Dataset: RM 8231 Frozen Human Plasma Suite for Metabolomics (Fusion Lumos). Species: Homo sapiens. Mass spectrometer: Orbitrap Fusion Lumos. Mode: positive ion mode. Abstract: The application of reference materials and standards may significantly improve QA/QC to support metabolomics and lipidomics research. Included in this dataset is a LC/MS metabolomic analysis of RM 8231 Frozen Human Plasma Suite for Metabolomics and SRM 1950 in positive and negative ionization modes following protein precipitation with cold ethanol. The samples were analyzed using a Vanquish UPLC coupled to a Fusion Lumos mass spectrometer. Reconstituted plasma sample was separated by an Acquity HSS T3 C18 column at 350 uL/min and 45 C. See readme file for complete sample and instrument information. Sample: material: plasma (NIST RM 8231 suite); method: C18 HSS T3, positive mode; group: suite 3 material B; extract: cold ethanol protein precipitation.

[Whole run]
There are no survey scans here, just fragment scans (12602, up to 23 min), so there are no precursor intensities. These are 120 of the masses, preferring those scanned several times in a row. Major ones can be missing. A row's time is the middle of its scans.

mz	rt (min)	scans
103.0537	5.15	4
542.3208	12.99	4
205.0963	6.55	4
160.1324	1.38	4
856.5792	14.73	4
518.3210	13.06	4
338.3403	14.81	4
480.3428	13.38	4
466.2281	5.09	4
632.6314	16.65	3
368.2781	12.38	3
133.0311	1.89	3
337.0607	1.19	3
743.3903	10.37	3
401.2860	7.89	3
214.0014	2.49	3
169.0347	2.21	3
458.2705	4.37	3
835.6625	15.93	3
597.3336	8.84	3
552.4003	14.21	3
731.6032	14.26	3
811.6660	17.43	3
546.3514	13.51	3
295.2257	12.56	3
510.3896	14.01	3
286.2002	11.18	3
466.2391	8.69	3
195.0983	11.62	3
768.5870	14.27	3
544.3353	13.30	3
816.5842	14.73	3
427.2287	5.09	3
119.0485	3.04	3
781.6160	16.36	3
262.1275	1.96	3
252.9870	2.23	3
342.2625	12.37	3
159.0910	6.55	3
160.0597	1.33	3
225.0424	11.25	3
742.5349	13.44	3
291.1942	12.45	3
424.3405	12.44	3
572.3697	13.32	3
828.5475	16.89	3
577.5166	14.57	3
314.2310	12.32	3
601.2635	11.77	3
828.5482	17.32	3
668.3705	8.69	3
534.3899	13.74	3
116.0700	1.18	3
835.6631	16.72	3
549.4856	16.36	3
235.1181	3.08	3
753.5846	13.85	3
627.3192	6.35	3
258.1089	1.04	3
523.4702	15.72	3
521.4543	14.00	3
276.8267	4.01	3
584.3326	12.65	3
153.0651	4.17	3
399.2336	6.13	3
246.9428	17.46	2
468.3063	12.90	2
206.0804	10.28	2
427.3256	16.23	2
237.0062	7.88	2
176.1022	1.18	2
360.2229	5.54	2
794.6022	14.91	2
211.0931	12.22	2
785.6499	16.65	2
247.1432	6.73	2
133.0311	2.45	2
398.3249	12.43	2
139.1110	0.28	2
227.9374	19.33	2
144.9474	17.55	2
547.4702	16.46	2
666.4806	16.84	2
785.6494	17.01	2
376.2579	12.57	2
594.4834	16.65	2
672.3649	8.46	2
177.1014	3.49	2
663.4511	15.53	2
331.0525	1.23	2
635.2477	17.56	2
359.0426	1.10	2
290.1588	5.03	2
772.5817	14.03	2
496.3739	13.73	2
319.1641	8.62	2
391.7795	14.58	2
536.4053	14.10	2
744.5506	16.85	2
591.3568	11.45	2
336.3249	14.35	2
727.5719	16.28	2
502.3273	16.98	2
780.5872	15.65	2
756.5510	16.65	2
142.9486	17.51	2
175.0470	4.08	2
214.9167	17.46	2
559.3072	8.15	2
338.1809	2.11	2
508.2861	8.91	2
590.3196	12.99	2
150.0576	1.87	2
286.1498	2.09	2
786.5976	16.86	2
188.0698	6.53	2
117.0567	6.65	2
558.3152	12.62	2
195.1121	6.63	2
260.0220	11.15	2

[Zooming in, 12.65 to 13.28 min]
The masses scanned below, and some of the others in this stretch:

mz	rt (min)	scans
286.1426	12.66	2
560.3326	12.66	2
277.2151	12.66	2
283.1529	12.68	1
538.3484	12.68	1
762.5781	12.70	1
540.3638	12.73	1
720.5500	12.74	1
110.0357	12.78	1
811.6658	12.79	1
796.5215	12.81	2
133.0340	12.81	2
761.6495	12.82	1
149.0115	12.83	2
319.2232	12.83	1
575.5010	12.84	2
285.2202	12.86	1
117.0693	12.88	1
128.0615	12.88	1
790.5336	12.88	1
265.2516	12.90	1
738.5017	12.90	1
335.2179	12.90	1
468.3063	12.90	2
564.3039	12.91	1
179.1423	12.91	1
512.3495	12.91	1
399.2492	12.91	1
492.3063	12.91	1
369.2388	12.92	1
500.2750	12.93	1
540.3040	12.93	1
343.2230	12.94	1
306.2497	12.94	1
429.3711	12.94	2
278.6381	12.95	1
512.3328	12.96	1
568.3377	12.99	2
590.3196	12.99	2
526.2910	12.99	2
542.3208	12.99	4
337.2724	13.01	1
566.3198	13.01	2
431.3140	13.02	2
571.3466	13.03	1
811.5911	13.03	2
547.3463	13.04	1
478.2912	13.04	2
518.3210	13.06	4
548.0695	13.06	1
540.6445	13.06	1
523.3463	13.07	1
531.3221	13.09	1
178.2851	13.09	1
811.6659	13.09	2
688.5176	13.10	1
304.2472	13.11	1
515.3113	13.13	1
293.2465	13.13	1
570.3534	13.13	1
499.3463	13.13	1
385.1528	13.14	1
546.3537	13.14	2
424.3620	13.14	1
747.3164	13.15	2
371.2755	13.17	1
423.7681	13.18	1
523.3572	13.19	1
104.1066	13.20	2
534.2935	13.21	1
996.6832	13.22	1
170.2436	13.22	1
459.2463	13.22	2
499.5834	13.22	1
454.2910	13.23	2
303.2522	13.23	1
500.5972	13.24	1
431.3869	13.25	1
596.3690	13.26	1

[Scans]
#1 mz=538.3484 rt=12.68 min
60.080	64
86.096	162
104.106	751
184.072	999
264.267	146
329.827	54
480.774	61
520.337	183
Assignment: Fragment formulas: 520.337 C26H51NO7P+, 184.072 C5H15NO4P+, 104.106 C5H14NO+, 86.096 C5H12N+. Lipid LPC 18:1;O (C26H52NO8P, [M+H]+); chains and positions are not fixed. (p = 0.91)

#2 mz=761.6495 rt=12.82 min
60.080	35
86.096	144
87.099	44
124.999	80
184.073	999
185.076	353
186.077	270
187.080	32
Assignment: Level 3: SM 38:0;O2 | C43H89N2O6P | [M+H]+. Only the total of carbons and double bonds is known.

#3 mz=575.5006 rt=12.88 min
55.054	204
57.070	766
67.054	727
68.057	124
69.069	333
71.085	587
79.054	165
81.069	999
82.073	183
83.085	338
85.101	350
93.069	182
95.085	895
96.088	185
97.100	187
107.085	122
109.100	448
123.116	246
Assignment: Ion formula C37H67O4+; adduct and structure open. (p = 1.00) Likely class: Glycerolipids.

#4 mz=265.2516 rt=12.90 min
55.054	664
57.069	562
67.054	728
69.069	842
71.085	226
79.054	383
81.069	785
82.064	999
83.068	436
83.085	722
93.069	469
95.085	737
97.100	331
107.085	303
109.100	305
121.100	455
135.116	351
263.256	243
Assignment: Ion formula C18H33O+; adduct and structure open. (p = 1.00) Likely class: Fatty Acyls.

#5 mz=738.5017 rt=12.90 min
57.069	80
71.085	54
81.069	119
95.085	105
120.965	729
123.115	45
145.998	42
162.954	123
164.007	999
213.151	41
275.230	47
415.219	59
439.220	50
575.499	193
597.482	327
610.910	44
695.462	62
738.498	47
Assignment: Neutral losses: C2H8NO4P to 597.482. Ion C39H74NNaO8P+, likely [M+Na]+ of C39H74NO8P; structure open. (p = 0.88) Likely class: Glycerophospholipids.

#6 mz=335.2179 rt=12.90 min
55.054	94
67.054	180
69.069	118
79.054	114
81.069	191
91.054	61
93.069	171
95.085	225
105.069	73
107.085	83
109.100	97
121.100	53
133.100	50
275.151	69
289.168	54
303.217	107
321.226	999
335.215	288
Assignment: Ion formula probably C18H32NaO4+. This scan alone may not settle the call.

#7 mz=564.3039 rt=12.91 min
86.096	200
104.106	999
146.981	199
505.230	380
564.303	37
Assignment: Neutral losses: C3H9N to 505.230. Assigned ions: 505.230 C25H39NaO7P+, 146.981 C2H5NaO4P+, 104.106 C5H14NO+, 86.096 C5H12N+. Tentatively the lipid LPC 20:5 (C28H48NO7P, [M+Na]+). (p = 0.51)

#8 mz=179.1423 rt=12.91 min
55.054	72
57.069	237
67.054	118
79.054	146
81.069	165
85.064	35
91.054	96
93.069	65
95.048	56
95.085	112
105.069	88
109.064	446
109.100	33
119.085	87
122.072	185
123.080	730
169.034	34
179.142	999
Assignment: Ion formula C12H19O+; adduct and structure open. (p = 1.00)

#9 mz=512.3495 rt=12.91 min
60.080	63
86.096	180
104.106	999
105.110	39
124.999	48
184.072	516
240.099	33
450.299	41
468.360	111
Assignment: By mass alone: 104.106 C5H14NO+, 86.096 C5H12N+, 60.080 C3H10N+. Commonly read as 104.106 (choline), though other structures fit.

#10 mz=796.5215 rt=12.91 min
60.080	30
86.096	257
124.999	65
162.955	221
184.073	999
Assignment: Tentatively the lipid PC 34:2 (C42H80NO8P, [M+K]+). Another ion of the same compound would help confirm this. (p = 0.62)

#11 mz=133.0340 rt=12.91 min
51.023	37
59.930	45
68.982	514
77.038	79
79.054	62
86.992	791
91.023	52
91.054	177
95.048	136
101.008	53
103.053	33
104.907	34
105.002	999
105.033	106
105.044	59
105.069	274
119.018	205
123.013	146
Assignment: Reads as magnesium adduct ion (MgC3H9O4+). (p = 0.97)

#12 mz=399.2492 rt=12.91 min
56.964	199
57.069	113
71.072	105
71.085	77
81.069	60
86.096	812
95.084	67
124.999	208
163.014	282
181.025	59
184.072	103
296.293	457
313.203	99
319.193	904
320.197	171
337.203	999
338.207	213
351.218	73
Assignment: By mass alone: 95.084 C7H11+, 86.096 C5H12N+, 81.069 C6H9+, 71.085 C5H11+, 57.069 C4H9+.

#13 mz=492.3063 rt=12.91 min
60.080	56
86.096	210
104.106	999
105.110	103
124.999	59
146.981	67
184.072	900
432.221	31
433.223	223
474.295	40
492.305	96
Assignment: Assigned ions: 184.072 C5H15NO4P+, 104.106 C5H14NO+. Tentatively the lipid LPC 16:2 (C24H46NO7P, [M+H]+). (p = 0.65)

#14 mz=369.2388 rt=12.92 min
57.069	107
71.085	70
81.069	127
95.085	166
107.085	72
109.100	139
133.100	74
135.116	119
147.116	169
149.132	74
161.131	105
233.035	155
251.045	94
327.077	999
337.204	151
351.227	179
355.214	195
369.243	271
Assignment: Neutral losses: H2O to 351.227. Ion formula probably C22H34NaO3+.

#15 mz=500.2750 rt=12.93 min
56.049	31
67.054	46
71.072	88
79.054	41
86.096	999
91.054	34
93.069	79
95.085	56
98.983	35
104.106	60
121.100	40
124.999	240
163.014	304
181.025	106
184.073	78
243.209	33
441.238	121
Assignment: Ion formula probably C23H44NNaO7P+. This scan alone may not settle the call. (p = 0.56)

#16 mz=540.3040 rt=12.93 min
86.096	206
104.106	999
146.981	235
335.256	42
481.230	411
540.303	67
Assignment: Ion C26H48NNaO7P+, likely [M+Na]+ of C26H48NO7P; structure open. (p = 0.98) Likely class: Glycerophospholipids.

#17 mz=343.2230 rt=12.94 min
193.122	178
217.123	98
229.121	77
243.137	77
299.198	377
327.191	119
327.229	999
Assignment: Ion formula probably C20H32NaO3+. This scan alone may not settle the call.

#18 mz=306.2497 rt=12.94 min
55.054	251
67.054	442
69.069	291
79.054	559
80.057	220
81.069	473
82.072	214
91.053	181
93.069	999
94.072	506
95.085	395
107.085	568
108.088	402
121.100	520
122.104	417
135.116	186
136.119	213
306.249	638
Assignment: By mass alone: 95.085 C7H11+, 93.069 C7H9+, 81.069 C6H9+, 79.054 C6H7+, 67.054 C5H7+.

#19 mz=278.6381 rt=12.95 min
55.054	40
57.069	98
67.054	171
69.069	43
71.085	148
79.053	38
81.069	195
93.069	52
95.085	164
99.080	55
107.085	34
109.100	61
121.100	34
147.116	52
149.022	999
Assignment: By mass alone: 71.085 C5H11+, 67.054 C5H7+, 57.069 C4H9+.

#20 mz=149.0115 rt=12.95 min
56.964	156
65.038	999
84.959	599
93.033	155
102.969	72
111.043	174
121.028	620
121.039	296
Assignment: Reads as calcium adduct ion (CaC3H9O4+). This scan alone may not settle the call. (p = 0.94)

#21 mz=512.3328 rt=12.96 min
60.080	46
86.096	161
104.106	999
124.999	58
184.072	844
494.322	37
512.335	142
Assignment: Tentatively the lipid LPC 16:0;O (C24H50NO8P, [M+H]+). (p = 0.99)

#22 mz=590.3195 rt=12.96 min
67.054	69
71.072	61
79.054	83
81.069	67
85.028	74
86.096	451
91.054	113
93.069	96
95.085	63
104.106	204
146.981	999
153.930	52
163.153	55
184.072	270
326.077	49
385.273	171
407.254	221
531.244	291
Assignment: Neutral losses: C3H9N to 531.244. Fragment formulas: 531.244 C27H41NaO7P+, 146.981 C2H5NaO4P+, 86.096 C5H12N+. Tentatively the lipid LPC 22:6 (C30H50NO7P, [M+Na]+). (p = 0.58)

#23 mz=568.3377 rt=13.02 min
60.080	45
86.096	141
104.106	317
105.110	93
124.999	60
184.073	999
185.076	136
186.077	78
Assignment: Elutes with scan 22, and the two masses fit one molecule, C30H50NO7P, as [M+Na]+ there and [M+H]+ here. Lipid: LPC 22:6 (C30H50NO7P, [M+H]+).

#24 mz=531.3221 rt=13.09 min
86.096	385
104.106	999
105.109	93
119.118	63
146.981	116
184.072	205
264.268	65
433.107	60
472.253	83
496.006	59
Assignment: Tentatively the lipid LPC 17:1 (C25H50NO7P, [M+Na]+). What was isolated is the M+1 isotope of that ion. (p = 0.50)

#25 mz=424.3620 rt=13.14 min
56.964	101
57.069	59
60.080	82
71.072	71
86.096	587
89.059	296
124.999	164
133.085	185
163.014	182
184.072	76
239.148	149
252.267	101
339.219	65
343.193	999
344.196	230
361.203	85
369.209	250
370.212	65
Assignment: By mass alone: 133.085 C6H13O3+, 89.059 C4H9O2+, 86.096 C5H12N+, 60.080 C3H10N+, 57.069 C4H9+. Commonly read as 133.085 (polyethylene glycol unit), 89.059 (polyethylene glycol unit), though other structures fit.

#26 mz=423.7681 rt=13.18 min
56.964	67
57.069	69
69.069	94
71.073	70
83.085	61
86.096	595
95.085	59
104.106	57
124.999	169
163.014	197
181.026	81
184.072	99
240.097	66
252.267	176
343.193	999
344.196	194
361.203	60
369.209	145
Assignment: By mass alone: 95.085 C7H11+, 86.096 C5H12N+, 83.085 C6H11+, 69.069 C5H9+, 57.069 C4H9+.

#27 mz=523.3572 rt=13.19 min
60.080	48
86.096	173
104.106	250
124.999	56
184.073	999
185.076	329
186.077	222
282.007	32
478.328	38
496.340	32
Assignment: Ion formula C26H53NO7P+; adduct and structure open. (p = 0.98) Likely class: Glycerophospholipids. What was isolated is the M+1 isotope of that ion.

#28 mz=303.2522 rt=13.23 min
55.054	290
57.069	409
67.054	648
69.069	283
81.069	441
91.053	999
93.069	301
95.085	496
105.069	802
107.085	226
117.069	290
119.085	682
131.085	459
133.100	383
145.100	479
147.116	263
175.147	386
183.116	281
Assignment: Ion formula probably C17H35O4+. Another ion of the same compound would help confirm this. (p = 0.86)

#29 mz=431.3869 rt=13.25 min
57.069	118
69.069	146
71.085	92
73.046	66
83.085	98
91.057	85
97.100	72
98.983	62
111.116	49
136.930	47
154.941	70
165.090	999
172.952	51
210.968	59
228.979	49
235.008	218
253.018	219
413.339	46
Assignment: Tentatively alpha-Tocopherol, Cc1c(C)c2c(c(C)c1O)CCC(C)(CCCC(C)CCCC(C)CCCC(C)C)O2 or a related isomer (C29H50O2, [M+H]+). (p = 0.51). Likely class: Prenol lipids.
Structure candidates for C29H50O2 [M+H]+, most likely first:
  0.14 alpha-Tocopherol, Cc1c(C)c2c(c(C)c1O)CCC(C)(CCCC(C)CCCC(C)CCCC(C)C)O2
  0.12 CCc1c(O)cc(C)c2c1CCC(C)(CCCC(C)CCCC(C)CCCC(C)C)O2
  0.08 COc1cc2c(c(C)c1C)OC(C)(CCCC(C)CCCC(C)CCCC(C)C)CC2
  0.08 Cc1c(C)c2c(c(C)c1O)CCC(C)(CCCC(C)CC(C)CCCCCC(C)C)O2
  0.07 Cc1c(C)c2c(c(C)c1O)CC(CCCC(C)CCCC(C)CCCC(C)C)C(C)O2
  0.51 none of these

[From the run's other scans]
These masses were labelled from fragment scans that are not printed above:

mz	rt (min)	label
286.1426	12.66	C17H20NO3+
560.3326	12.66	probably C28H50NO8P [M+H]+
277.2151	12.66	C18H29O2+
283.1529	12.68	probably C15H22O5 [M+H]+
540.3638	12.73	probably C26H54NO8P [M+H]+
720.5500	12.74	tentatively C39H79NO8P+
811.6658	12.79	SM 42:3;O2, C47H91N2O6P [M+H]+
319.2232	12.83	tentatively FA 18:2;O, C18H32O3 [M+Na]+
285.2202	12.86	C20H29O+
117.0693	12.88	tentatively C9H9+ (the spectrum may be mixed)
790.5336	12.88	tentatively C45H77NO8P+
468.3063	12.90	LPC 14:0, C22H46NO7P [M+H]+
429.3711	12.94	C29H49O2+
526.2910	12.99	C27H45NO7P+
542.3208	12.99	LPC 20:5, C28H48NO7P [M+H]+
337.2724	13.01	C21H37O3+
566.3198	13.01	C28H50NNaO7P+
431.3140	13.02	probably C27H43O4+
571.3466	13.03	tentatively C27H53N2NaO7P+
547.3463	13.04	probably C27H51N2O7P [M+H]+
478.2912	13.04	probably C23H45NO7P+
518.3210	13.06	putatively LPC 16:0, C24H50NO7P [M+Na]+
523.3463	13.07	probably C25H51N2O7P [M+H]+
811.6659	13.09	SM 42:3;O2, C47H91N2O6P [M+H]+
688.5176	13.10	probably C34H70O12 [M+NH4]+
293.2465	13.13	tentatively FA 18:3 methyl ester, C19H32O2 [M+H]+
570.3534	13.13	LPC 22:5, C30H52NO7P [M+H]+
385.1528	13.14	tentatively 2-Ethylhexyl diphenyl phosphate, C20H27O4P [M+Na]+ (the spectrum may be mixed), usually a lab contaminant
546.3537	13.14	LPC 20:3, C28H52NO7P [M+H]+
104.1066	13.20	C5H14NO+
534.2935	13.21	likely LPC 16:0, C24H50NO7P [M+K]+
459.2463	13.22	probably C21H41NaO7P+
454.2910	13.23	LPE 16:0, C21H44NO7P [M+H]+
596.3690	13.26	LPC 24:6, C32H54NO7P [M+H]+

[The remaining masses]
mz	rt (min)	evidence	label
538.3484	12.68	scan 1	LPC 18:1;O, C26H52NO8P [M+H]+
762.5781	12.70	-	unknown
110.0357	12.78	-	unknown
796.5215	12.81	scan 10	tentatively PC 34:2, C42H80NO8P [M+K]+
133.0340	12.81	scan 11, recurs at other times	probably a magnesium adduct ion (perhaps background, or a peak's tail)
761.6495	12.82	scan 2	SM 38:0;O2, C43H89N2O6P [M+H]+
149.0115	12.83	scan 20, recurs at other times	probably a calcium adduct ion (perhaps background, or a peak's tail)
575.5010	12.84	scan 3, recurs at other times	C37H67O4+ (perhaps background, or a peak's tail)
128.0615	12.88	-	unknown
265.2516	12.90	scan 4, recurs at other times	C18H33O+ (perhaps background, or a peak's tail)
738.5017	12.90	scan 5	probably C39H74NO8P [M+Na]+
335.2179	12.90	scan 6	tentatively C18H32NaO4+
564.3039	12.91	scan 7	tentatively LPC 20:5, C28H48NO7P [M+Na]+
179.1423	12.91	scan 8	C12H19O+
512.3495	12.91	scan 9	unknown
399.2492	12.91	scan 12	unknown
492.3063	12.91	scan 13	tentatively LPC 16:2, C24H46NO7P [M+H]+
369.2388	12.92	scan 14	tentatively C22H34NaO3+
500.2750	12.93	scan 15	tentatively C23H44NNaO7P+
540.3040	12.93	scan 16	probably C26H48NO7P [M+Na]+
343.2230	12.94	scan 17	tentatively C20H32NaO3+
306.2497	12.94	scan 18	unknown
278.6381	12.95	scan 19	unknown
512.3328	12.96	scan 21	tentatively LPC 16:0;O, C24H50NO8P [M+H]+
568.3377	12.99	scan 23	LPC 22:6, C30H50NO7P [M+H]+
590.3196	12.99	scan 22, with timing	probably [M+Na]+ of the molecule that gives 568.3377 (LPC 22:6)
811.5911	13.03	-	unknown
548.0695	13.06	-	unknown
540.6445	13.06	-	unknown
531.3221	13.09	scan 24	perhaps an isotope peak of C25H50NNaO7P+
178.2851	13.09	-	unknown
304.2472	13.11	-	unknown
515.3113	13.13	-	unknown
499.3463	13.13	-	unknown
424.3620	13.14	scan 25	unknown
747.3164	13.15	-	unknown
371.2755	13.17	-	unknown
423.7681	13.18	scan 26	unknown
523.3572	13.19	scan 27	perhaps an isotope peak of C26H53NO7P+
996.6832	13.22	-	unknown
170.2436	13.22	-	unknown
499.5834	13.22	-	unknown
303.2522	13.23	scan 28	tentatively C17H35O4+
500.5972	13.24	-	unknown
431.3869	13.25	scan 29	tentatively alpha-Tocopherol or an isomer, C29H50O2 [M+H]+

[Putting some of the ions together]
- At 12.99 min, 2 masses probably come from one molecule, LPC 22:6 (C30H50NO7P): 568.3377 [M+H]+ and 590.3196 [M+Na]+.